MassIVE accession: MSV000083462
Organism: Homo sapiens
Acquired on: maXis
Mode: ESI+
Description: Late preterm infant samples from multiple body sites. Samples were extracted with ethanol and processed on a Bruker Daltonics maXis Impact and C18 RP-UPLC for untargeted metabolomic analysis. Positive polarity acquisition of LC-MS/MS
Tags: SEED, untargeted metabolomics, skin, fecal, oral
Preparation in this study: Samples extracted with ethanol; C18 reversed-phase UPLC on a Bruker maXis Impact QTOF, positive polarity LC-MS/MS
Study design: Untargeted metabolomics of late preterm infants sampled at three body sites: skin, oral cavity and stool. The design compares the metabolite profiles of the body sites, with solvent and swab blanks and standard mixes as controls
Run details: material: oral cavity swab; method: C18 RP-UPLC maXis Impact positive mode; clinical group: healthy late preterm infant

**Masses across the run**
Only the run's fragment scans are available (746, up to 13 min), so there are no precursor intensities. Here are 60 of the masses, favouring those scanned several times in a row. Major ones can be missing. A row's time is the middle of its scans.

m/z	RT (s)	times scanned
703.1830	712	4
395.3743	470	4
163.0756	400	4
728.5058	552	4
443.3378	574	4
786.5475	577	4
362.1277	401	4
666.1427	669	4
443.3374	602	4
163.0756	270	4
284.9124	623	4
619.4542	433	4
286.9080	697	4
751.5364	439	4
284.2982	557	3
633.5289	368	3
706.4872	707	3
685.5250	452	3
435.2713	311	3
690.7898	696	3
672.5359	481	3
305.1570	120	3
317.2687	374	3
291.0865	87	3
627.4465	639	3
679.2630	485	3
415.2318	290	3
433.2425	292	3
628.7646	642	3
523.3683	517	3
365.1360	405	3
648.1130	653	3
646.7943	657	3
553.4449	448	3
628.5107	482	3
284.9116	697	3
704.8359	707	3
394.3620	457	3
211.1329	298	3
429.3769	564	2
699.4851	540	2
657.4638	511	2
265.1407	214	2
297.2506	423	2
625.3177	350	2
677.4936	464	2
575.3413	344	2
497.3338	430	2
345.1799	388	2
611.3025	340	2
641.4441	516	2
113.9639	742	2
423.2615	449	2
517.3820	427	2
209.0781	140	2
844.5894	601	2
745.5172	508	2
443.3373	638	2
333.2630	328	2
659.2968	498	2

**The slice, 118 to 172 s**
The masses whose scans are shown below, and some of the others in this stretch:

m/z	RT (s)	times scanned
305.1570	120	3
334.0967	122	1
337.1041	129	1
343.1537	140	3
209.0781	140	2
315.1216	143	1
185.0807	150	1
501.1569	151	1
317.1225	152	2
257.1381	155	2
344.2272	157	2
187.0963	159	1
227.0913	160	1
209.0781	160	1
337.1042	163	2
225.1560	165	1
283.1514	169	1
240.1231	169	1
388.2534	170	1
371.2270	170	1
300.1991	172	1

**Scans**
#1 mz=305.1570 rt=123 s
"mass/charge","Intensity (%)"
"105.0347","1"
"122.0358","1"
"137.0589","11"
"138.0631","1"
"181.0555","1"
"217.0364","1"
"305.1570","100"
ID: Likely Hexaethylene glycol, OCCOCCOCCOCCOCCOCCO (C12H26O7, [M+Na]+). Another ion of the same compound would help confirm this. Confidence 0.78.
Peak assignments: 305.1570: C12H26NaO7+ (precursor) | 137.0589: C8H9O2+ | 122.0358: C7H6O2+•

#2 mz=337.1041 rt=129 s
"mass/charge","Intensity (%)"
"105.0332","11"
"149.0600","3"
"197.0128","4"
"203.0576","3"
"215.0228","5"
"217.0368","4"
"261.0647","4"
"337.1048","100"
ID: Likely Diethylene glycol dibenzoate, O=C(OCCOCCOC(=O)c1ccccc1)c1ccccc1 or a close isomer (C18H18O5, [M+Na]+).

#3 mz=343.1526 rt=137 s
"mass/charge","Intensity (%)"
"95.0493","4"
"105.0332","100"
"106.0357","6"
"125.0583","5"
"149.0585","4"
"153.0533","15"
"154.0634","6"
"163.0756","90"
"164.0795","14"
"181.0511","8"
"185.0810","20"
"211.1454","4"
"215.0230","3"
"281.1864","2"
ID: Tentatively Di(propylene glycol) dibenzoate, CC(COCC(C)OC(=O)c1ccccc1)OC(=O)c1ccccc1 (C20H22O5, [M+H]+). Confidence 0.59. Class: Benzene and substituted derivatives.
Chance of each structure for C20H22O5 [M+H]+: 59% Di(propylene glycol) dibenzoate, CC(COCC(C)OC(=O)c1ccccc1)OC(=O)c1ccccc1 | 11% 2-(2-benzoyloxypropoxy)propyl benzoate, CC(COC(=O)c1ccccc1)OCC(C)OC(=O)c1ccccc1 | 10% 3-(3-benzoyloxypropoxy)propyl benzoate, O=C(OCCCOCCCOC(=O)c1ccccc1)c1ccccc1 | 9% 2-(1-benzoyloxypropan-2-yloxy)propyl benzoate, CC(COC(=O)c1ccccc1)OC(C)COC(=O)c1ccccc1 | 11% other
Peak assignments: 185.0810: C9H13O4+ | 163.0756: C10H11O2+ | 105.0332: C7H5O+

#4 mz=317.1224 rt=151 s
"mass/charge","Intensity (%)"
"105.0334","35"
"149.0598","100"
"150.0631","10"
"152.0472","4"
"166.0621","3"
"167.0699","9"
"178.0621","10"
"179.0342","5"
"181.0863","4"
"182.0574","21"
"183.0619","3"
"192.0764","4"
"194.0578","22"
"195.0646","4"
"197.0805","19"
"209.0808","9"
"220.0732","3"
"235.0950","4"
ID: Likely formula C14H20O8 ([M+H]+, ion C14H21O8+). A better scan would help confirm this. Confidence 0.78.
Peak assignments: 209.0808: C11H13O4+ | 197.0805: C10H13O4+ | 194.0578: C10H10O4+• | 182.0574: C9H10O4+• | 181.0863: C10H13O3+ | 178.0621: C10H10O3+• | 167.0699: C9H11O3+ | 149.0598: C9H9O2+ | 105.0334: C7H5O+

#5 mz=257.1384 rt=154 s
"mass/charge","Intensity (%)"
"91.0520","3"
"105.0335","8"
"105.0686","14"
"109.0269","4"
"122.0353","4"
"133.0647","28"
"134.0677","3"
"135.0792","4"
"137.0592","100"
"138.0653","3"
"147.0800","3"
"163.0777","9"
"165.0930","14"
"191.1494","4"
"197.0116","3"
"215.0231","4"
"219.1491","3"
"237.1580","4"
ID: Likely formula C13H20O5 ([M+H]+, ion C13H21O5+). A better scan would help confirm this. Confidence 0.93.
Chance of each structure for C13H20O5 [M+H]+: 45% 2-[4-(3-Hydroxypropyl)-2-methoxyphenoxy]-1,3-propanediol, COc1cc(CCCO)ccc1OC(CO)CO | 55% other
Peak assignments: 137.0592: C8H9O2+ | 133.0647: C9H9O+ | 105.0335: C7H5O+

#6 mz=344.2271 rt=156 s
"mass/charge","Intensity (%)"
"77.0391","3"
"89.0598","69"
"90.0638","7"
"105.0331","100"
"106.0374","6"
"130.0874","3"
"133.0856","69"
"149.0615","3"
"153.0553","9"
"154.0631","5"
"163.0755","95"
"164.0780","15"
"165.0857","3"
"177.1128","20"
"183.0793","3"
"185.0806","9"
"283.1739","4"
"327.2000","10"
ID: Likely heptaethylene glycol, OCCOCCOCCOCCOCCOCCOCCO (C14H30O8, [M+NH4]+). Confidence 0.88. Class: Organooxygen compounds.
Chance of each structure for C14H30O8 [M+NH4]+: 88% heptaethylene glycol, OCCOCCOCCOCCOCCOCCOCCO | 12% other
Peak assignments: 327.2000: C14H31O8+ (NH3 lost) | 283.1739: C12H27O7+ (C2H7NO lost) | 185.0806: C9H13O4+ | 177.1128: C8H17O4+ | 163.0755: C10H11O2+ | 153.0553: C8H9O3+ | 133.0856: C6H13O3+ | 105.0331: C7H5O+ | 89.0598: C4H9O2+

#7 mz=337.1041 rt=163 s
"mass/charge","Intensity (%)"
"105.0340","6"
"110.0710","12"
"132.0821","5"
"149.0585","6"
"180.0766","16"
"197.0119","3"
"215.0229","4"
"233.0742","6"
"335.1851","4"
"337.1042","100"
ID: Likely Diethylene glycol dibenzoate, O=C(OCCOCCOC(=O)c1ccccc1)c1ccccc1 (C18H18O5, [M+Na]+). A better scan would help confirm this. Confidence 0.79.
Chance of each structure for C18H18O5 [M+Na]+: 79% Diethylene glycol dibenzoate, O=C(OCCOCCOC(=O)c1ccccc1)c1ccccc1 | 21% other
Peak assignments: 337.1042: C18H18NaO5+ (precursor) | 105.0340: C7H5O+ benzoyl

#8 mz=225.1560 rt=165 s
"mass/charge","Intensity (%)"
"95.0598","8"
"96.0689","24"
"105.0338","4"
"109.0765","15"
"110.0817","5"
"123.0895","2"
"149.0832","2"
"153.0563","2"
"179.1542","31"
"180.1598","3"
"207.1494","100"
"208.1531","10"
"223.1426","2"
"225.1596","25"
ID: Not annotated.

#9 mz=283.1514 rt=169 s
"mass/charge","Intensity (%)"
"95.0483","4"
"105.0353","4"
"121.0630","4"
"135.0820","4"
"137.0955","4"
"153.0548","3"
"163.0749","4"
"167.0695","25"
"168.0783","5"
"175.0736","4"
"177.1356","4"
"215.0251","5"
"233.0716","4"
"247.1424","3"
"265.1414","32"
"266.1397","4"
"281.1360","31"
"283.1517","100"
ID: Ion formula probably C13H24NaO5+. May be an in-source fragment.

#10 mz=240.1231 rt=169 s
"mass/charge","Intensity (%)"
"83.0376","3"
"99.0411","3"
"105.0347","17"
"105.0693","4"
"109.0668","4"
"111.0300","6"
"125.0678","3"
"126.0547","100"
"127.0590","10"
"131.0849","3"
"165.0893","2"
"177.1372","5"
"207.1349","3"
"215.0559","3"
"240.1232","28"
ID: Likely formula C12H17NO4 ([M+H]+, ion C12H18NO4+). A better scan would help confirm this. Confidence 0.71.
Chance of each structure for C12H17NO4 [M+H]+: 17% 6-(3-hydroxy-2-methyl-4-oxo-1-pyridinyl)hexanoic acid, Cc1c(O)c(=O)ccn1CCCCCC(=O)O | 3% 6-(4-hydroxy-2-methyl-6-oxo-1-pyridinyl)hexanoic acid, Cc1cc(O)cc(=O)n1CCCCCC(=O)O | 80% other
Peak assignments: 240.1232: C12H18NO4+ (precursor) | 126.0547: C6H8NO2+

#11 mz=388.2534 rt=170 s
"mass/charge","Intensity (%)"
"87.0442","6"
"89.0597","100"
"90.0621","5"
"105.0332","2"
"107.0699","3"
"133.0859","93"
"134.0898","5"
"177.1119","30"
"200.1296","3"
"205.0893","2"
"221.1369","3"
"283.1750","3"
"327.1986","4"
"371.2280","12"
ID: Likely Octaethylene glycol, OCCOCCOCCOCCOCCOCCOCCOCCO (C16H34O9, [M+NH4]+). Confidence 0.89. Class: Organooxygen compounds.
Chance of each structure for C16H34O9 [M+NH4]+: 89% Octaethylene glycol, OCCOCCOCCOCCOCCOCCOCCOCCO | 11% other
Peak assignments: 371.2280: C16H35O9+ (NH3 lost) | 177.1119: C8H17O4+ | 133.0859: C6H13O3+ | 89.0597: C4H9O2+ | 87.0442: C4H7O2+

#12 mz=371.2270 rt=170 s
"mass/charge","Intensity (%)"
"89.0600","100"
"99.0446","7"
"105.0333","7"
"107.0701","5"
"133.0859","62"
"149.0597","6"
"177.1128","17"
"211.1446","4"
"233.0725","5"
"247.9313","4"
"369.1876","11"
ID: Appears at about the same time as scan 11, and the two masses fit one molecule, C16H34O9, as [M+NH4]+ there and [M+H]+ here. [M+H]+ of C16H34O9: Octaethylene glycol, OCCOCCOCCOCCOCCOCCOCCOCCO. Confidence 0.90. Class: Organooxygen compounds.
Chance of each structure for C16H34O9 [M+H]+: 90% Octaethylene glycol, OCCOCCOCCOCCOCCOCCOCCOCCO | 10% other
Peak assignments: 177.1128: C8H17O4+ | 149.0597: C9H9O2+ | 133.0859: C6H13O3+ | 107.0701: C4H11O3+ | 105.0333: C7H5O+ | 99.0446: C5H7O2+ | 89.0600: C4H9O2+

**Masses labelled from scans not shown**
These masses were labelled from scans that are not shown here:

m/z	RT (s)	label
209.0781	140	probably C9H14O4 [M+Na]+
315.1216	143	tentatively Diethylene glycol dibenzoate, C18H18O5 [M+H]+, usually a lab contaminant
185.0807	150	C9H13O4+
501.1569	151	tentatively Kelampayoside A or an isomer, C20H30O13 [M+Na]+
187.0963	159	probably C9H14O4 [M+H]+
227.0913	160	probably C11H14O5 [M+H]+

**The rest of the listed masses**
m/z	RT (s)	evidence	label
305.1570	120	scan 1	likely Hexaethylene glycol, C12H26O7 [M+Na]+, usually a lab contaminant
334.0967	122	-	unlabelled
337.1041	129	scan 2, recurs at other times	likely Diethylene glycol dibenzoate or an isomer, C18H18O5 [M+Na]+, usually a lab contaminant (perhaps background, or a peak's tail)
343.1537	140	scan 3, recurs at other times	tentatively Di(propylene glycol) dibenzoate, C20H22O5 [M+H]+, usually a lab contaminant (perhaps background, or a peak's tail)
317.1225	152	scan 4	probably C14H20O8 [M+H]+
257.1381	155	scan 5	probably C13H20O5 [M+H]+
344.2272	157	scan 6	likely heptaethylene glycol, C14H30O8 [M+NH4]+, usually a lab contaminant
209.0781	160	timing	probably [M+Na]+ of the molecule that gives 187.0963 (C9H14O4)
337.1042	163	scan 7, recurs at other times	likely Diethylene glycol dibenzoate, C18H18O5 [M+Na]+, usually a lab contaminant (perhaps background, or a peak's tail)
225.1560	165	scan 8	unlabelled
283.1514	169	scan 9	tentatively C13H24NaO5+
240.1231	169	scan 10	probably C12H17NO4 [M+H]+
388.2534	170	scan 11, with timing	probably [M+NH4]+ of the molecule that gives 371.2270 (Octaethylene glycol), usually a lab contaminant
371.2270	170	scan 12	Octaethylene glycol, C16H34O9 [M+H]+, usually a lab contaminant
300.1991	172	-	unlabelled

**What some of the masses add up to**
- At 159 s, 2 masses probably come from one molecule, C9H14O4: 187.0963 [M+H]+ and 209.0781 [M+Na]+.
- At 170 s, 2 masses probably come from one molecule, Octaethylene glycol (C16H34O9), usually a lab contaminant: 371.2270 [M+H]+ and 388.2534 [M+NH4]+.